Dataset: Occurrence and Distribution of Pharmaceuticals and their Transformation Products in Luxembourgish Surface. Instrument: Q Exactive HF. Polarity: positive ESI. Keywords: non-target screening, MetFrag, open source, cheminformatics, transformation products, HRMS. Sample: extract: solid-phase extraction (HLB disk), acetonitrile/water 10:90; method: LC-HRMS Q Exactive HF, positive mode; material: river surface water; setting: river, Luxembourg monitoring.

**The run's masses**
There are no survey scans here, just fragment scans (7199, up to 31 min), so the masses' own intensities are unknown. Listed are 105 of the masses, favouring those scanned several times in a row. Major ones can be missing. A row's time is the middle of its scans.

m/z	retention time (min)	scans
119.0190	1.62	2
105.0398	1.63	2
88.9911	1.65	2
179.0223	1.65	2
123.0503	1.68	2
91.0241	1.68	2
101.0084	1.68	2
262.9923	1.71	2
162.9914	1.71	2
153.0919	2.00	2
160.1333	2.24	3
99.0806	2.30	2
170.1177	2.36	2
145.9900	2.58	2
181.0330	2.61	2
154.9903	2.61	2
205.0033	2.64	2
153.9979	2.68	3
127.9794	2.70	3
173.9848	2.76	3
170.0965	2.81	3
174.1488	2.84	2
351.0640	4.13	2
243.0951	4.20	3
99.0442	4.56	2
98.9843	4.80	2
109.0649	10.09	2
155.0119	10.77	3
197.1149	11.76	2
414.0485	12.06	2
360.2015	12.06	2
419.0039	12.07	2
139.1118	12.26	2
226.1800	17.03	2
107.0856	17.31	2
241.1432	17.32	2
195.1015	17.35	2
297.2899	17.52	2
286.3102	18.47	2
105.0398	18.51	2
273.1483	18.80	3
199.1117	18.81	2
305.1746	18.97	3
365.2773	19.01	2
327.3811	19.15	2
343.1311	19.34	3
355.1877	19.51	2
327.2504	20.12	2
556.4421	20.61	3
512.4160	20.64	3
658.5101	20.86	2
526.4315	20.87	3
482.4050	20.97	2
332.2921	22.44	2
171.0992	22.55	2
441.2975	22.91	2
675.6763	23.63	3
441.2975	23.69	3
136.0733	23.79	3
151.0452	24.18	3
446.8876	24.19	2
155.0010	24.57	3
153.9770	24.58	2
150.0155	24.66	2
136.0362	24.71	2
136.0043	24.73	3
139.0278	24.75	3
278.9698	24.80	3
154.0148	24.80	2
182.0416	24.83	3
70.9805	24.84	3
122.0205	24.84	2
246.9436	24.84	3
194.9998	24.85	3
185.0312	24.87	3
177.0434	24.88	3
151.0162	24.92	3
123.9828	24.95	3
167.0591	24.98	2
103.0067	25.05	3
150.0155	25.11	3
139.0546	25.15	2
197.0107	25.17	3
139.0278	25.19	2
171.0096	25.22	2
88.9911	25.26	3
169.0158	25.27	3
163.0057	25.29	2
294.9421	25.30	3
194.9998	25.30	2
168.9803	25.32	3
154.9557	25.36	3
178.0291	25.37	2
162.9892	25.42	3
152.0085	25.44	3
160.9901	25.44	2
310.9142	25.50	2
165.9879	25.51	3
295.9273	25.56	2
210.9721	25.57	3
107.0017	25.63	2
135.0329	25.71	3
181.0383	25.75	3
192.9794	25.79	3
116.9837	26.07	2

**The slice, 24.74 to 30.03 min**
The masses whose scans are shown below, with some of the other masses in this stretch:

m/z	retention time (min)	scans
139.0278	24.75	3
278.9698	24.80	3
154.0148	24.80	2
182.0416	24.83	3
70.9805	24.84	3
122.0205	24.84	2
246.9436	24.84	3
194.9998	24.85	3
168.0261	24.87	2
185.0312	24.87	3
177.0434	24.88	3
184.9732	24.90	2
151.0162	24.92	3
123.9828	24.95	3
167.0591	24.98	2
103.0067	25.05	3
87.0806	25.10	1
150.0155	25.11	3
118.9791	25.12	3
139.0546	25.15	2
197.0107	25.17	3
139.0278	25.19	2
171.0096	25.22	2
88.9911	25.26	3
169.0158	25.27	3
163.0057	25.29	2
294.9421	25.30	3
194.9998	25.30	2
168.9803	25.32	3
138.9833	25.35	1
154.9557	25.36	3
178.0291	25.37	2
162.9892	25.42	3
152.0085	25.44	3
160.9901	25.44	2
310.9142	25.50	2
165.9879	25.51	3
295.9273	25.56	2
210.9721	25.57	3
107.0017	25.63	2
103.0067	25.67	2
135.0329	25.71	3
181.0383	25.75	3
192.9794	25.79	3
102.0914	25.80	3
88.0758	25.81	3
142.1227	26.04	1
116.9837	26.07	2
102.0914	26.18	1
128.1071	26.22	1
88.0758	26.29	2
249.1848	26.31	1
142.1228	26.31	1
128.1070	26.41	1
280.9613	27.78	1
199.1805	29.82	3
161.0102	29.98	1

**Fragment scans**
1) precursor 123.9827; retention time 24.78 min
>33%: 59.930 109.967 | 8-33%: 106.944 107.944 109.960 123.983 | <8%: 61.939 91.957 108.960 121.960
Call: Likely inorganic or metal-containing ion.

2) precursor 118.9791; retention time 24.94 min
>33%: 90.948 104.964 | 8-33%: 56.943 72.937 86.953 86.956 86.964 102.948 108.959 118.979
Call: Likely inorganic or metal-containing ion.

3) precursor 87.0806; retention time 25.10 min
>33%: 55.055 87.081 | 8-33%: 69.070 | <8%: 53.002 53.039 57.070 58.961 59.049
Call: Likely formula C5H10O ([M+H]+, ion C5H11O+). Class: Organooxygen compounds.
Structure candidates for C5H10O [M+H]+, most likely first:
Pentanal, CCCCC=O (0.06)
2-Pentanone, CCCC(C)=O (0.05)
Isovaleraldehyde, CC(C)CC=O (0.05)
none of these (0.84)
Fragment ions:
87.081: C5H11O+ precursor
69.070: C5H9+
55.055: C4H7+

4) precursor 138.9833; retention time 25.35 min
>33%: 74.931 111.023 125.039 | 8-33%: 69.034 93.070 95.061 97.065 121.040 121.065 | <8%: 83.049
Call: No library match. No confident formula.

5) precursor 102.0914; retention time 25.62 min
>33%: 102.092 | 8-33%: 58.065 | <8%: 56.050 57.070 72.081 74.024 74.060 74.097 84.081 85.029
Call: Ion formula C5H12NO+; adduct and structure open.
Fragment ions:
102.092: C5H12NO+ precursor
84.081: C5H10N+
74.097: C4H12N+
74.060: C3H8NO+
72.081: C4H10N+
58.065: C3H8N+
57.070: C4H9+
56.050: C3H6N+

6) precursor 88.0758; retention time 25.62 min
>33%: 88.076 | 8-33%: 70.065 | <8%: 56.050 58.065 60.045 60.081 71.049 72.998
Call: Likely formula C4H9NO ([M+H]+, ion C4H10NO+).
Structure candidates for C4H9NO [M+H]+, most likely first:
2-methylazetidin-2-ol, CC1(O)CCN1 (0.04)
3-aminobut-3-en-2-ol, C=C(N)C(C)O (0.04)
1-imino-2-methylpropan-2-ol, CC(C)(O)C=N (0.03)
none of these (0.89)
Fragment ions:
88.076: C4H10NO+ precursor
70.065: C4H8N+
60.081: C3H10N+
58.065: C3H8N+
56.050: C3H6N+

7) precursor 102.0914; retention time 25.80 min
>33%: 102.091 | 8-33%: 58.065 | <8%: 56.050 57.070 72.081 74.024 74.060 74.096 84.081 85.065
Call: Ion formula C5H12NO+; adduct and structure open.
Fragment ions:
102.091: C5H12NO+ precursor
84.081: C5H10N+
74.096: C4H12N+
74.060: C3H8NO+
72.081: C4H10N+
58.065: C3H8N+
57.070: C4H9+
56.050: C3H6N+

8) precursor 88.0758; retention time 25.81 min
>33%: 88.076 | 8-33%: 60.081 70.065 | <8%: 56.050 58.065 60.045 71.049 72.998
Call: Likely formula C4H9NO ([M+H]+, ion C4H10NO+).
Structure candidates for C4H9NO [M+H]+, most likely first:
2-methylazetidin-2-ol, CC1(O)CCN1 (0.04)
3-aminobut-3-en-2-ol, C=C(N)C(C)O (0.04)
1-imino-2-methylpropan-2-ol, CC(C)(O)C=N (0.03)
none of these (0.89)
Fragment ions:
88.076: C4H10NO+ precursor
70.065: C4H8N+
60.081: C3H10N+
58.065: C3H8N+
56.050: C3H6N+

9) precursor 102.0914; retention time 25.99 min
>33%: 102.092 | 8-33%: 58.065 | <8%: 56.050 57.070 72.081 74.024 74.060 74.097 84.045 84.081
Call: Ion formula C5H12NO+; adduct and structure open.
Fragment ions:
102.092: C5H12NO+ precursor
84.081: C5H10N+
74.097: C4H12N+
74.060: C3H8NO+
72.081: C4H10N+
58.065: C3H8N+
57.070: C4H9+
56.050: C3H6N+

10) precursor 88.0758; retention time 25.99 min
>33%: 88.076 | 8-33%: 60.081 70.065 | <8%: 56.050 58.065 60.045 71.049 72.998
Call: Likely formula C4H9NO ([M+H]+, ion C4H10NO+).
Structure candidates for C4H9NO [M+H]+, most likely first:
2-methylazetidin-2-ol, CC1(O)CCN1 (0.04)
3-aminobut-3-en-2-ol, C=C(N)C(C)O (0.04)
1-imino-2-methylpropan-2-ol, CC(C)(O)C=N (0.03)
none of these (0.89)
Fragment ions:
88.076: C4H10NO+ precursor
70.065: C4H8N+
60.081: C3H10N+
58.065: C3H8N+
56.050: C3H6N+

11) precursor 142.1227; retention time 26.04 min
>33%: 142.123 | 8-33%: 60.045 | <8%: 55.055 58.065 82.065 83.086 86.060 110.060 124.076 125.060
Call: Ion formula C8H16NO+; adduct and structure open.
Structure candidates for C8H15NO [M+H]+, most likely first:
N-Cyclohexylacetamide, CC(=O)NC1CCCCC1 (0.14)
none of these (0.86)
Fragment ions:
142.123: C8H16NO+ precursor
86.060: C4H8NO+
83.086: C6H11+
82.065: C5H8N+
60.045: C2H6NO+
58.065: C3H8N+
55.055: C4H7+

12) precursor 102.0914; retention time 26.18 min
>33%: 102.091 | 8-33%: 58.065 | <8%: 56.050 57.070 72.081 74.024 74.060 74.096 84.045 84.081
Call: Ion formula C5H12NO+; adduct and structure open.
Fragment ions:
102.091: C5H12NO+ precursor
84.081: C5H10N+
74.096: C4H12N+
74.060: C3H8NO+
72.081: C4H10N+
58.065: C3H8N+
57.070: C4H9+
56.050: C3H6N+

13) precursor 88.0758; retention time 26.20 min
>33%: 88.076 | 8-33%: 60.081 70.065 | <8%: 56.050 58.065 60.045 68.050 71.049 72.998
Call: Likely formula C4H9NO ([M+H]+, ion C4H10NO+).
Structure candidates for C4H9NO [M+H]+, most likely first:
2-methylazetidin-2-ol, CC1(O)CCN1 (0.04)
3-aminobut-3-en-2-ol, C=C(N)C(C)O (0.04)
1-imino-2-methylpropan-2-ol, CC(C)(O)C=N (0.03)
none of these (0.89)
Fragment ions:
88.076: C4H10NO+ precursor
71.049: C4H7O+
70.065: C4H8N+
60.081: C3H10N+
58.065: C3H8N+
56.050: C3H6N+

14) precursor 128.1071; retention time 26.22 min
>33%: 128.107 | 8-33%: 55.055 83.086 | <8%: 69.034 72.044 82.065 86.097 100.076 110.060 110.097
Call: Ion formula C7H14NO+; adduct and structure open.
Fragment ions:
128.107: C7H14NO+ precursor
110.097: C7H12N+
100.076: C5H10NO+
86.097: C5H12N+
83.086: C6H11+
82.065: C5H8N+
72.044: C3H6NO+
69.034: C4H5O+
55.055: C4H7+

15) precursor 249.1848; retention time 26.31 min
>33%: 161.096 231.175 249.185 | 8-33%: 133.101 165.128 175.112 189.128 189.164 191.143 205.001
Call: Likely formula C16H24O2 ([M+H]+, ion C16H25O2+).
Fragment ions:
249.185: C16H25O2+ precursor
231.175: C16H23O+
191.143: C13H19O+
189.164: C14H21+
189.128: C13H17O+
175.112: C12H15O+
165.128: C11H17O+
161.096: C11H13O+
133.101: C10H13+

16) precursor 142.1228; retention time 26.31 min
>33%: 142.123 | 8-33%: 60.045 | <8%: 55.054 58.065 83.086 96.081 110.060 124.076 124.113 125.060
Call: Ion formula C8H16NO+; adduct and structure open.
Structure candidates for C8H15NO [M+H]+, most likely first:
N-Cyclohexylacetamide, CC(=O)NC1CCCCC1 (0.14)
none of these (0.86)
Fragment ions:
142.123: C8H16NO+ precursor
124.113: C8H14N+
96.081: C6H10N+
83.086: C6H11+
60.045: C2H6NO+
58.065: C3H8N+
55.054: C4H7+

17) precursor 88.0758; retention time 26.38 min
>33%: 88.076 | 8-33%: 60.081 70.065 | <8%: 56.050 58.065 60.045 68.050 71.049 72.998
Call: Likely formula C4H9NO ([M+H]+, ion C4H10NO+).
Structure candidates for C4H9NO [M+H]+, most likely first:
2-methylazetidin-2-ol, CC1(O)CCN1 (0.04)
3-aminobut-3-en-2-ol, C=C(N)C(C)O (0.04)
1-imino-2-methylpropan-2-ol, CC(C)(O)C=N (0.03)
none of these (0.89)
Fragment ions:
88.076: C4H10NO+ precursor
70.065: C4H8N+
60.081: C3H10N+
58.065: C3H8N+
56.050: C3H6N+

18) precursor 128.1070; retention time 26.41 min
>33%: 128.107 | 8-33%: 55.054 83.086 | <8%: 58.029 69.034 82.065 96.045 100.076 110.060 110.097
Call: Ion formula C7H14NO+; adduct and structure open.
Structure candidates for C7H13NO [M+H]+, most likely first:
N-Cyclohexylformamide, O=CNC1CCCCC1 (0.21)
none of these (0.79)
Fragment ions:
128.107: C7H14NO+ precursor
110.097: C7H12N+
100.076: C5H10NO+
83.086: C6H11+
82.065: C5H8N+
69.034: C4H5O+
58.029: C2H4NO+
55.054: C4H7+

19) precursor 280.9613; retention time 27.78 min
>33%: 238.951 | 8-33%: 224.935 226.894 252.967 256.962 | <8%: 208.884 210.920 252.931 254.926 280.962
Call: Likely inorganic or metal-containing ion.

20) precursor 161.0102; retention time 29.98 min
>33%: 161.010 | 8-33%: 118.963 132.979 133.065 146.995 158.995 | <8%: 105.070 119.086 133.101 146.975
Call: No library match. No confident formula. Neutral losses: C2H4 to 132.979, C3H6 to 118.963.

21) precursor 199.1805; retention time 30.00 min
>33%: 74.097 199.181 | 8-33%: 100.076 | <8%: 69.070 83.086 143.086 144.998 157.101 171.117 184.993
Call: Tentatively 3-cyclohexyl-1,1-diethylurea, CCN(CC)C(=O)NC1CCCCC1 or a related isomer (C11H22N2O, [M+H]+). Class: Organic carbonic acids and derivatives.
Structure candidates for C11H22N2O [M+H]+, most likely first:
3-cyclohexyl-1,1-diethylurea, CCN(CC)C(=O)NC1CCCCC1 (0.28)
none of these (0.72)
Fragment ions:
199.181: C11H23N2O+ precursor
100.076: C5H10NO+
83.086: C6H11+
74.097: C4H12N+
69.070: C5H9+

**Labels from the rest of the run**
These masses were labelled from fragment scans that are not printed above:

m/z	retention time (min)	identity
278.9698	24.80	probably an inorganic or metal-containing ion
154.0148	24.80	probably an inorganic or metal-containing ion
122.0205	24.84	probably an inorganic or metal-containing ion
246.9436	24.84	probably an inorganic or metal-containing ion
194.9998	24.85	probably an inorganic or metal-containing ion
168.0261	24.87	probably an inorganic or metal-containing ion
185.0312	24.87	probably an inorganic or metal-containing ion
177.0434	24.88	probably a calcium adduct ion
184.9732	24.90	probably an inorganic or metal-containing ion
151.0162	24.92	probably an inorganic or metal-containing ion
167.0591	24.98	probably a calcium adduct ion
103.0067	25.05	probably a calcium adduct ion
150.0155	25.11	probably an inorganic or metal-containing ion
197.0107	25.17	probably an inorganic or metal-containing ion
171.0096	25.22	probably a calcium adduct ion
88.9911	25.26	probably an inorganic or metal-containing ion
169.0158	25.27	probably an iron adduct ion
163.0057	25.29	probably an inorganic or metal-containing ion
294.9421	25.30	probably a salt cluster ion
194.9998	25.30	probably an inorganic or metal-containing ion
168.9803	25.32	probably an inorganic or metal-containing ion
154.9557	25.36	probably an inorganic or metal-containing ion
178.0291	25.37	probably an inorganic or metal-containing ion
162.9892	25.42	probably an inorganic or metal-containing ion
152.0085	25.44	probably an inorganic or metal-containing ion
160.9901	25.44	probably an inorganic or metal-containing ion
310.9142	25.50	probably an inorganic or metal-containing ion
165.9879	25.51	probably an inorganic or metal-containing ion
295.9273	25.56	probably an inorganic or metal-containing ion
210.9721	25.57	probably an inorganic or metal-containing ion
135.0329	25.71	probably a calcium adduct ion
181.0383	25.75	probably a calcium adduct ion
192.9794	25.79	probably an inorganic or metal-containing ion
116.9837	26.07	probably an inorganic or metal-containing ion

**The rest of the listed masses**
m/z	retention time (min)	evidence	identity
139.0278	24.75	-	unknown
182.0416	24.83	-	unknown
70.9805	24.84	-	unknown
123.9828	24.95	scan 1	probably an inorganic or metal-containing ion
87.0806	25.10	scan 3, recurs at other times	probably C5H10O [M+H]+ (perhaps background, or a peak's tail)
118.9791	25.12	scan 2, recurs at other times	probably an inorganic or metal-containing ion (perhaps background, or a peak's tail)
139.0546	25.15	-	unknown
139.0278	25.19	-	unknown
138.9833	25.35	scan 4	unknown
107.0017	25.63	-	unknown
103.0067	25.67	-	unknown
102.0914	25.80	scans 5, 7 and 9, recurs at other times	C5H12NO+ (perhaps background, or a peak's tail)
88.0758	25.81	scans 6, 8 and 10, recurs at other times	probably C4H9NO [M+H]+ (perhaps background, or a peak's tail)
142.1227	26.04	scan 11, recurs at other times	C8H16NO+ (perhaps background, or a peak's tail)
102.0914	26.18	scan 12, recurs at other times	C5H12NO+ (perhaps background, or a peak's tail)
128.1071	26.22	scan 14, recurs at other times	C7H14NO+ (perhaps background, or a peak's tail)
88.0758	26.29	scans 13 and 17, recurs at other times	probably C4H9NO [M+H]+ (perhaps background, or a peak's tail)
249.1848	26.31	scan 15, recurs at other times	probably C16H24O2 [M+H]+ (perhaps background, or a peak's tail)
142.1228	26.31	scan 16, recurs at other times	C8H16NO+ (perhaps background, or a peak's tail)
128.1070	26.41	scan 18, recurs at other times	C7H14NO+ (perhaps background, or a peak's tail)
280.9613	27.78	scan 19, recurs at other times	probably an inorganic or metal-containing ion (perhaps background, or a peak's tail)
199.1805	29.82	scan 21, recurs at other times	tentatively 3-cyclohexyl-1,1-diethylurea or an isomer, C11H22N2O [M+H]+ (perhaps background, or a peak's tail)
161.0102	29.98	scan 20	unknown